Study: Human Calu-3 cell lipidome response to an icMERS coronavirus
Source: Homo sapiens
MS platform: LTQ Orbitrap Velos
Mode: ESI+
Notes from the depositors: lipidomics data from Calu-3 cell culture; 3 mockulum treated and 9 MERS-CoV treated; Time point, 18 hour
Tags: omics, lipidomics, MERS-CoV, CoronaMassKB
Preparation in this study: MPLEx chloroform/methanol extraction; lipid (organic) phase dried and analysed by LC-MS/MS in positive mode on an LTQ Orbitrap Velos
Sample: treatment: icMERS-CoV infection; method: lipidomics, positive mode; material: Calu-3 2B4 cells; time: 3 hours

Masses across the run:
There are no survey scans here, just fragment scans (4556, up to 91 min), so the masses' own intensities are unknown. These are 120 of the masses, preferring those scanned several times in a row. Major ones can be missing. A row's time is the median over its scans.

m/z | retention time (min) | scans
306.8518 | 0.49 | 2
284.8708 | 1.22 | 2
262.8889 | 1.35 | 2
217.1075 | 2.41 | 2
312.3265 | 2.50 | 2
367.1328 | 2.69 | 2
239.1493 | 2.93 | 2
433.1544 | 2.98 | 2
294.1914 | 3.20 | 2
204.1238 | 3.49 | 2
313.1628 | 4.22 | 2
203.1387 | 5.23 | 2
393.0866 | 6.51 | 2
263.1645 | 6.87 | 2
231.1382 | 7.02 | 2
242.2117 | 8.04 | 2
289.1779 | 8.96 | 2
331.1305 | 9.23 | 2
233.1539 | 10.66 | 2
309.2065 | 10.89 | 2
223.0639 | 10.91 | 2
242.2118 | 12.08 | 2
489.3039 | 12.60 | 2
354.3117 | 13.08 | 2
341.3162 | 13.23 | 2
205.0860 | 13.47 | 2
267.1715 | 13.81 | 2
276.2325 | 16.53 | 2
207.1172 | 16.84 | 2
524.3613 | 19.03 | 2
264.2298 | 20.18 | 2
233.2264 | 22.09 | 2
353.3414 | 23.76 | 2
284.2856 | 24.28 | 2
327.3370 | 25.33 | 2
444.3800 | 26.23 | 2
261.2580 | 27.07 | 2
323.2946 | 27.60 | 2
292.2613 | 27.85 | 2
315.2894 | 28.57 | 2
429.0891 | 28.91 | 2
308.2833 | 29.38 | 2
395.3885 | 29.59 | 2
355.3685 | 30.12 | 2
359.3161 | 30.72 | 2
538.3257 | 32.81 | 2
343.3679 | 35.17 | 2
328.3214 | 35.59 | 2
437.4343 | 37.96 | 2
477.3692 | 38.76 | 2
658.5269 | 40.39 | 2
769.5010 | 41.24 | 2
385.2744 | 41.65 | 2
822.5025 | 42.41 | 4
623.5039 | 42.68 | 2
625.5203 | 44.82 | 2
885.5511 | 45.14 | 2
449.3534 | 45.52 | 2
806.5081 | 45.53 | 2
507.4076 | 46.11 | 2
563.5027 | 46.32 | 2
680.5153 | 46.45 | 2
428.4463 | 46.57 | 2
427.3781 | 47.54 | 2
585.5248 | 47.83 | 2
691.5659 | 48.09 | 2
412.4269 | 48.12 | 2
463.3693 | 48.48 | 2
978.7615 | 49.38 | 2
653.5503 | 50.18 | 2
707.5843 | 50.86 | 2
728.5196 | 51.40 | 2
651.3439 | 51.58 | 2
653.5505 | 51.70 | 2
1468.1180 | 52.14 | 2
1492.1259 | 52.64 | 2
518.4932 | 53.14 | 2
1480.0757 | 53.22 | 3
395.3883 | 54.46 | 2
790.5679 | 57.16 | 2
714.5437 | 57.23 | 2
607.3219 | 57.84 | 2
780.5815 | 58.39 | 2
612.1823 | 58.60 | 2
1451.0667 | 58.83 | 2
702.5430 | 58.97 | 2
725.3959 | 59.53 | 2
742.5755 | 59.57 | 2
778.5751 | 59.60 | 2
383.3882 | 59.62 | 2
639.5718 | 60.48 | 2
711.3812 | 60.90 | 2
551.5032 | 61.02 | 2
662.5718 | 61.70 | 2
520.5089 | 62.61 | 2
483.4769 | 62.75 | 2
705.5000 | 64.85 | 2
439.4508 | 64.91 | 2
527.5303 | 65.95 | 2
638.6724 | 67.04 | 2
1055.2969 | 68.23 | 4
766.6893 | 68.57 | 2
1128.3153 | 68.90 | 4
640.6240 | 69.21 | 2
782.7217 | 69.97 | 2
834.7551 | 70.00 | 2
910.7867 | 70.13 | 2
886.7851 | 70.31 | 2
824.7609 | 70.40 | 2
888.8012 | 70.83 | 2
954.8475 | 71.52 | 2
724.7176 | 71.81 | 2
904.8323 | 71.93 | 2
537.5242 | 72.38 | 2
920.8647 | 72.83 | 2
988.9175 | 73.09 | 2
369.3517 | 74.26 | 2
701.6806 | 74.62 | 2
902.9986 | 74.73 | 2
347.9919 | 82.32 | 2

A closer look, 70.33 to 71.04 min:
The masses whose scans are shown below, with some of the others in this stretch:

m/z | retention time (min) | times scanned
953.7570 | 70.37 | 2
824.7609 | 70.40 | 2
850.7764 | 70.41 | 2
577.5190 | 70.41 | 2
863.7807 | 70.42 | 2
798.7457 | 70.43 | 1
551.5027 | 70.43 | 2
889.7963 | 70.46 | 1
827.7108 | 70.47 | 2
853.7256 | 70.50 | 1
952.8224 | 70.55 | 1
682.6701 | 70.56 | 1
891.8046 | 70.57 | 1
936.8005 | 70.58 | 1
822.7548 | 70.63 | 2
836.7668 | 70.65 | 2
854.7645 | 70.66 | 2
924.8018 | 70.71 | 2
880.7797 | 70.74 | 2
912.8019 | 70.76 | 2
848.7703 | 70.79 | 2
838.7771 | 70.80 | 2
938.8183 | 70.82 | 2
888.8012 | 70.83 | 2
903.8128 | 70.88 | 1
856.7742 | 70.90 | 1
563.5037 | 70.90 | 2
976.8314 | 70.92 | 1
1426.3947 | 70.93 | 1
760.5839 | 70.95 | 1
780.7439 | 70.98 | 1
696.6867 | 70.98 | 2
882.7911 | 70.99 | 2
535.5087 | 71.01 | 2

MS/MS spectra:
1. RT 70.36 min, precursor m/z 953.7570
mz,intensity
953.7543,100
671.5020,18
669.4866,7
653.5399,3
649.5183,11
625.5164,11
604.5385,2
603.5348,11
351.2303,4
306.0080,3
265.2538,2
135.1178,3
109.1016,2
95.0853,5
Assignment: Tentative composition C61H102NaO6+.
Peak formulas, by exact mass: 953.7543: precursor; 669.4866: C43H66NaO4+; 625.5164: C39H70NaO4+; 351.2303: C22H32NaO2+; 265.2538: C18H33O+; 135.1178: C10H15+; 109.1016: C8H13+; 95.0853: C7H11+

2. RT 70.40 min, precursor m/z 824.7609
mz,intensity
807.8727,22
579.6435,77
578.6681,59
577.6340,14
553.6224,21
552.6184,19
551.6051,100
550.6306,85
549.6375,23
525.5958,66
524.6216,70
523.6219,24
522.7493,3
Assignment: Tentative composition C51H100NO6+. What was isolated is the M+2 isotope of that ion.

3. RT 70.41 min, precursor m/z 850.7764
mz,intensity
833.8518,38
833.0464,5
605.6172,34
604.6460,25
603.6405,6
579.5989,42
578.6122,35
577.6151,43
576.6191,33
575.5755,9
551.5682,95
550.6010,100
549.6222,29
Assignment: Tentative composition C53H102NO6+. What was isolated is the M+2 isotope of that ion.

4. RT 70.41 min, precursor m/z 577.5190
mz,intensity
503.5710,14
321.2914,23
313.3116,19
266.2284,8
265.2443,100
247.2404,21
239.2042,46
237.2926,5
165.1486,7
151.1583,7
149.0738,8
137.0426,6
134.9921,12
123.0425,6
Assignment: Tentative composition C37H69O4+. This scan alone may not settle the call.

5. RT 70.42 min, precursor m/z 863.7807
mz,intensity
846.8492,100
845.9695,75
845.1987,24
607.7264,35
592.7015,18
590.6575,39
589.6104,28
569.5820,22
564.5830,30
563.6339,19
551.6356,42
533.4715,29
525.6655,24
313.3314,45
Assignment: Tentative composition C53H103N2O6+. This ion alone may not settle the call.

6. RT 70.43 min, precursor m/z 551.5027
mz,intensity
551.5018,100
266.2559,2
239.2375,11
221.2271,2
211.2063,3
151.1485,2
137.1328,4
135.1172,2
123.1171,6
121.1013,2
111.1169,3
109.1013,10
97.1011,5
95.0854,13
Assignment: Composition C35H67O4+; not identified further. Estimated probability 1.00. Likely class: Glycerolipids.
Peak formulas, by exact mass: 551.5018: precursor; 239.2375: C16H31O+; 221.2271: C16H29+; 211.2063: C14H27O+; 151.1485: C11H19+; 137.1328: C10H17+; 135.1172: C10H15+; 123.1171: C9H15+; 121.1013: C9H13+; 111.1169: C8H15+; 109.1013: C8H13+; 97.1011: C7H13+; 95.0854: C7H11+

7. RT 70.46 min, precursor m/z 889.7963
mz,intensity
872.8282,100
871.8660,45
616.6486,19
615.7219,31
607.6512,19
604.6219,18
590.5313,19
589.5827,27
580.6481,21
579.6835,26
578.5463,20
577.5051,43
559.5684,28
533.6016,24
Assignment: Tentative composition C55H105N2O6+. This ion alone may not settle the call.

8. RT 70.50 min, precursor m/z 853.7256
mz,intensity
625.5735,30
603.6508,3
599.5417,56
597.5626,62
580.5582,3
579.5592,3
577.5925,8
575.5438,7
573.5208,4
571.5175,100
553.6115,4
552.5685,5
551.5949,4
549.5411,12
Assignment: Composition C53H98NaO6+; not identified further. Estimated probability 0.92. Likely class: Glycerolipids. This scan alone may not settle the call.
Peak formulas, by exact mass: 599.5417: C40H71O3+; 597.5626: C41H73O2+; 577.5925: C39H77O2+; 549.5411: C40H69+

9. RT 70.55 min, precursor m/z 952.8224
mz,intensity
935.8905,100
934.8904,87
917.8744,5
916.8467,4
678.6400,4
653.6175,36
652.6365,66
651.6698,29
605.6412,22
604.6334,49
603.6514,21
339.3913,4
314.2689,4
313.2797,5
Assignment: Tentative composition C61H108NO6+. What was isolated is the M+2 isotope of that ion.

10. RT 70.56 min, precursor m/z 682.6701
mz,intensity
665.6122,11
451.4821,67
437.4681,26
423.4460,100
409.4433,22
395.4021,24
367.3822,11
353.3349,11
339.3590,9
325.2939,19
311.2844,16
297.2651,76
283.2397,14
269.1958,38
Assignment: Tentative composition C43H88NO4+.

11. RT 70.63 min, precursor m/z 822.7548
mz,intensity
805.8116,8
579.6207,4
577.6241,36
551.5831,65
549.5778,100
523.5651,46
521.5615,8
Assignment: Tentative composition C51H100NO6+. This scan alone may not settle the call.

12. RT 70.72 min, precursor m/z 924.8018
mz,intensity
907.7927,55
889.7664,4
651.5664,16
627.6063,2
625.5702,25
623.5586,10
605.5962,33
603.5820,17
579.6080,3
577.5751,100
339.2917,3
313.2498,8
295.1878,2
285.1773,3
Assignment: Composition C59H106NO6+; not identified further.

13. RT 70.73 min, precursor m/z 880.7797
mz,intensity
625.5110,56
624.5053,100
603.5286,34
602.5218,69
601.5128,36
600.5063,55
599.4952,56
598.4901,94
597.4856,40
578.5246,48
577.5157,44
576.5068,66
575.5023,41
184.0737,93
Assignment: No confident formula. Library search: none.

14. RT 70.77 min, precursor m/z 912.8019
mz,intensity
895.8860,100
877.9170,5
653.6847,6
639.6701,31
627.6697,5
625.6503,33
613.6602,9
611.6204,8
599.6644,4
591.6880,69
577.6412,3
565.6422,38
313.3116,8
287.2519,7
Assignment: Tentative composition C58H106NO6+.

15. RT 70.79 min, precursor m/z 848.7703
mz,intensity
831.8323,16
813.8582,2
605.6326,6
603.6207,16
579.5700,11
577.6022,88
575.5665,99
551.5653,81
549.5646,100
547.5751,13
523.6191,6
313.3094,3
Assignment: Tentative composition C53H102NO6+. This scan alone may not settle the call.

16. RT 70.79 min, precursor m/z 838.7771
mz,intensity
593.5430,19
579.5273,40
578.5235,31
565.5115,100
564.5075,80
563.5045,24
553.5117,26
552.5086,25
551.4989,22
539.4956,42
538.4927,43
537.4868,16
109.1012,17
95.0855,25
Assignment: Tentative composition C52H102NO6+. What was isolated is the M+2 isotope of that ion.

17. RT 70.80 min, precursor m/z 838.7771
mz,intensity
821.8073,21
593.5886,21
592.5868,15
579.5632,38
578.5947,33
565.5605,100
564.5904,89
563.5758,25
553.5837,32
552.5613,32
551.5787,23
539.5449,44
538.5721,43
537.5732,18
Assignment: Composition C52H102NO6+; not identified further. What was isolated is the M+2 isotope of that ion.

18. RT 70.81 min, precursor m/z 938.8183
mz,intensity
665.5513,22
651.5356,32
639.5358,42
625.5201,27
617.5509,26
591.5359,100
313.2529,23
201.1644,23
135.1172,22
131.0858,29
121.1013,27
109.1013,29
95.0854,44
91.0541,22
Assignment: Level 3: TG 57:6 | C60H104O6 | [M+NH4]+. Only the total of carbons and double bonds is known.
Peak formulas, by exact mass: 665.5513: C44H73O4+; 651.5356: C43H71O4+; 639.5358: C42H71O4+; 625.5201: C41H69O4+; 617.5509: C40H73O4+; 591.5359: C38H71O4+; 313.2529: C22H33O+; 201.1644: C15H21+; 135.1172: C10H15+; 131.0858: C10H11+; 121.1013: C9H13+; 109.1013: C8H13+; 95.0854: C7H11+; 91.0541: C7H7+

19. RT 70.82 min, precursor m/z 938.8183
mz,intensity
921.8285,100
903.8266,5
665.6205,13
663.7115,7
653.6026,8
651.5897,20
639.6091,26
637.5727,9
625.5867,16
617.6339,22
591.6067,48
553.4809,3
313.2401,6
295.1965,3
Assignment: Tentative composition C60H108NO6+.

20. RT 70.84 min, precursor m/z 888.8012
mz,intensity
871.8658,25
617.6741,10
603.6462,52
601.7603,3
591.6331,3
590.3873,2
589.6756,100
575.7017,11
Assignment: Composition C56H106NO6+; not identified further. This scan alone may not settle the call.

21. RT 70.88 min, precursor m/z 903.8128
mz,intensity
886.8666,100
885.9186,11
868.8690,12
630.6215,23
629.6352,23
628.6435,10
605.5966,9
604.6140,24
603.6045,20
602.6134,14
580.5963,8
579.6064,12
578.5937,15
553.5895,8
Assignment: Tentative composition C56H107N2O6+. This ion alone may not settle the call.

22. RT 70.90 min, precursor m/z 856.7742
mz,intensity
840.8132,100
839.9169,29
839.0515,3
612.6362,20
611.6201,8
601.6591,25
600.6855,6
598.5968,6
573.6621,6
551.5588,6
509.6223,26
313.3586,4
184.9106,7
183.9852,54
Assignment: Tentative composition C55H102NO5+. This scan alone may not settle the call. Much of the strong signal is not assigned to this ion.

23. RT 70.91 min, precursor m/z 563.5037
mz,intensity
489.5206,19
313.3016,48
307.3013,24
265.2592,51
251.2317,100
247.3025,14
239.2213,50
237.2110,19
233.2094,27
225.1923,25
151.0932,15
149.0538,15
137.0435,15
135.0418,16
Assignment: Tentative composition C36H67O4+.

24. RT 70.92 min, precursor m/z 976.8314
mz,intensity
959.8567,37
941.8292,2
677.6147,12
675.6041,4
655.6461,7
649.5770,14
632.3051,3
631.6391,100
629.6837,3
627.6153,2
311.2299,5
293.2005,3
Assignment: Tentative composition C63H110NO6+.
Peak formulas, by exact mass: 649.5770: C41H77O5+; 631.6391: C43H83O2+

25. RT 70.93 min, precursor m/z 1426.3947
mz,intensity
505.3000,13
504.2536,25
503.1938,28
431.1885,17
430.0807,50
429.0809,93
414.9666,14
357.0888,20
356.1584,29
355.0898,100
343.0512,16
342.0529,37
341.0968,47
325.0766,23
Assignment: Reads as siloxane background ion. This scan alone may not settle the call. Estimated probability 0.93.

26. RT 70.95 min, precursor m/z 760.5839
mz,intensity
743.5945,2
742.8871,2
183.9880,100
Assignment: Tentative composition C42H83NO8P+.

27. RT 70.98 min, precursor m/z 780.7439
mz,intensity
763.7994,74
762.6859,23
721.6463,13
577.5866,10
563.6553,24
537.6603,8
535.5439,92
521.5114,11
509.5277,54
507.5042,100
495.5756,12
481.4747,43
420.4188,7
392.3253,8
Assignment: Tentative composition C49H98NO5+.

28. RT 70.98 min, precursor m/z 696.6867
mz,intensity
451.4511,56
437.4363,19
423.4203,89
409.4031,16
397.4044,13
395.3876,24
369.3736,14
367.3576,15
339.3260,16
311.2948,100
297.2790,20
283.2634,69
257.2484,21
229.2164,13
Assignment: Likely formula C44H86O4 ([M+NH4]+, ion C44H90NO4+). Estimated probability 0.96.
Peak formulas, by exact mass: 451.4511: C30H59O2+; 437.4363: C29H57O2+; 423.4203: C28H55O2+; 409.4031: C27H53O2+; 397.4044: C26H53O2+; 395.3876: C26H51O2+; 369.3736: C24H49O2+; 367.3576: C24H47O2+; 339.3260: C22H43O2+; 311.2948: C20H39O2+; 297.2790: C19H37O2+; 283.2634: C18H35O2+; 257.2484: C16H33O2+; 229.2164: C14H29O2+

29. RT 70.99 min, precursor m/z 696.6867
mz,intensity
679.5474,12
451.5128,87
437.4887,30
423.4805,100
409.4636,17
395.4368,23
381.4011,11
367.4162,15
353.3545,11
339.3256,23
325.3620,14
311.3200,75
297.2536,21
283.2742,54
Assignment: Composition C44H90NO4+; not identified further. This scan alone may not settle the call. Estimated probability 0.95.
Peak formulas, by exact mass: 339.3256: C22H43O2+

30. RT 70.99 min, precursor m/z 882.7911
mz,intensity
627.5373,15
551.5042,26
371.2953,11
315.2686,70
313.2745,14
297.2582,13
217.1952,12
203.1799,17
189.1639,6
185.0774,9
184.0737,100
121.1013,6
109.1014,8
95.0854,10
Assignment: Fragments with one fitting formula: 121.1013 C9H13+, 109.1014 C8H13+, 95.0854 C7H11+. No confident formula. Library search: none.

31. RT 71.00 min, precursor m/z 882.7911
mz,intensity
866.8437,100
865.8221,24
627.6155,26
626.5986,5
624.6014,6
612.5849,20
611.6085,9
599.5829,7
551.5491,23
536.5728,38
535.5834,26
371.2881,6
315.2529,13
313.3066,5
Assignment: Tentative composition C57H104NO5+. This scan alone may not settle the call.

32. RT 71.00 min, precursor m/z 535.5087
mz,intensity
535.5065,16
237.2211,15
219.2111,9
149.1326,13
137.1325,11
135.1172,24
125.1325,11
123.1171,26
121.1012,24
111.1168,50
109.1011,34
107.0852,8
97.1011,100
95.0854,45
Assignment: Tentative composition C35H67O3+. Estimated probability 0.58.
Peak formulas, by exact mass: 535.5065: precursor; 237.2211: C16H29O+; 219.2111: C16H27+; 149.1326: C11H17+; 137.1325: C10H17+; 135.1172: C10H15+; 125.1325: C9H17+; 123.1171: C9H15+; 121.1012: C9H13+; 111.1168: C8H15+; 109.1011: C8H13+; 107.0852: C8H11+; 97.1011: C7H13+; 95.0854: C7H11+

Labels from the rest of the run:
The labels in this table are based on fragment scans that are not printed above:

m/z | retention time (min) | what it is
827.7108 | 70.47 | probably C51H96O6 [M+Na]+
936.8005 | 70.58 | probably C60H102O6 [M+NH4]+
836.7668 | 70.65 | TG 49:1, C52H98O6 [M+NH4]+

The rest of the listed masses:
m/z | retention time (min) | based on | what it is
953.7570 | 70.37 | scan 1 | tentatively C61H102NaO6+
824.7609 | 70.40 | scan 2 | perhaps an isotope peak of C51H100NO6+
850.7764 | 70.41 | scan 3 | perhaps an isotope peak of C53H102NO6+
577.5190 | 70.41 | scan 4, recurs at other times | tentatively C37H69O4+ (perhaps background, or a peak's tail)
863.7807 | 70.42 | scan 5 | tentatively C53H103N2O6+
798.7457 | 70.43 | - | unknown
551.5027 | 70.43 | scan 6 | C35H67O4+
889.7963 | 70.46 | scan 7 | tentatively C55H105N2O6+
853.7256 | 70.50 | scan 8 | probably C53H98NaO6+
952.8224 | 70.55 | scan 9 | perhaps an isotope peak of C61H108NO6+
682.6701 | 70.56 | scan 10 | tentatively C43H88NO4+
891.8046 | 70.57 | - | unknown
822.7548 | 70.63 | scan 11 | tentatively C51H100NO6+
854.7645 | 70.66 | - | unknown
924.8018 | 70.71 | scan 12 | probably C59H106NO6+
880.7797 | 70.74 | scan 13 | unknown
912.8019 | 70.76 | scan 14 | tentatively C58H106NO6+
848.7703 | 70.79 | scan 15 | tentatively C53H102NO6+
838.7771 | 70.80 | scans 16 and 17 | perhaps an isotope peak of C52H102NO6+
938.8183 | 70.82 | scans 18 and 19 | TG 57:6, C60H104O6 [M+NH4]+
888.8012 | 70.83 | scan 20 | probably C56H106NO6+
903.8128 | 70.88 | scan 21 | tentatively C56H107N2O6+
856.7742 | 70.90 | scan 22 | tentatively C55H102NO5+ (the spectrum may be mixed)
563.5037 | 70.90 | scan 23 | tentatively C36H67O4+
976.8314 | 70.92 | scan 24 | tentatively C63H110NO6+
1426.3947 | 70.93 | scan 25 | probably a siloxane background ion
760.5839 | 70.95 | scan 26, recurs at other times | tentatively C42H83NO8P+ (perhaps background, or a peak's tail)
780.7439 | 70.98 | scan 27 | tentatively C49H98NO5+
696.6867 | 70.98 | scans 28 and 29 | probably C44H86O4 [M+NH4]+
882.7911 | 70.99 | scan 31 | tentatively C57H104NO5+
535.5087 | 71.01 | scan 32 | tentatively C35H67O3+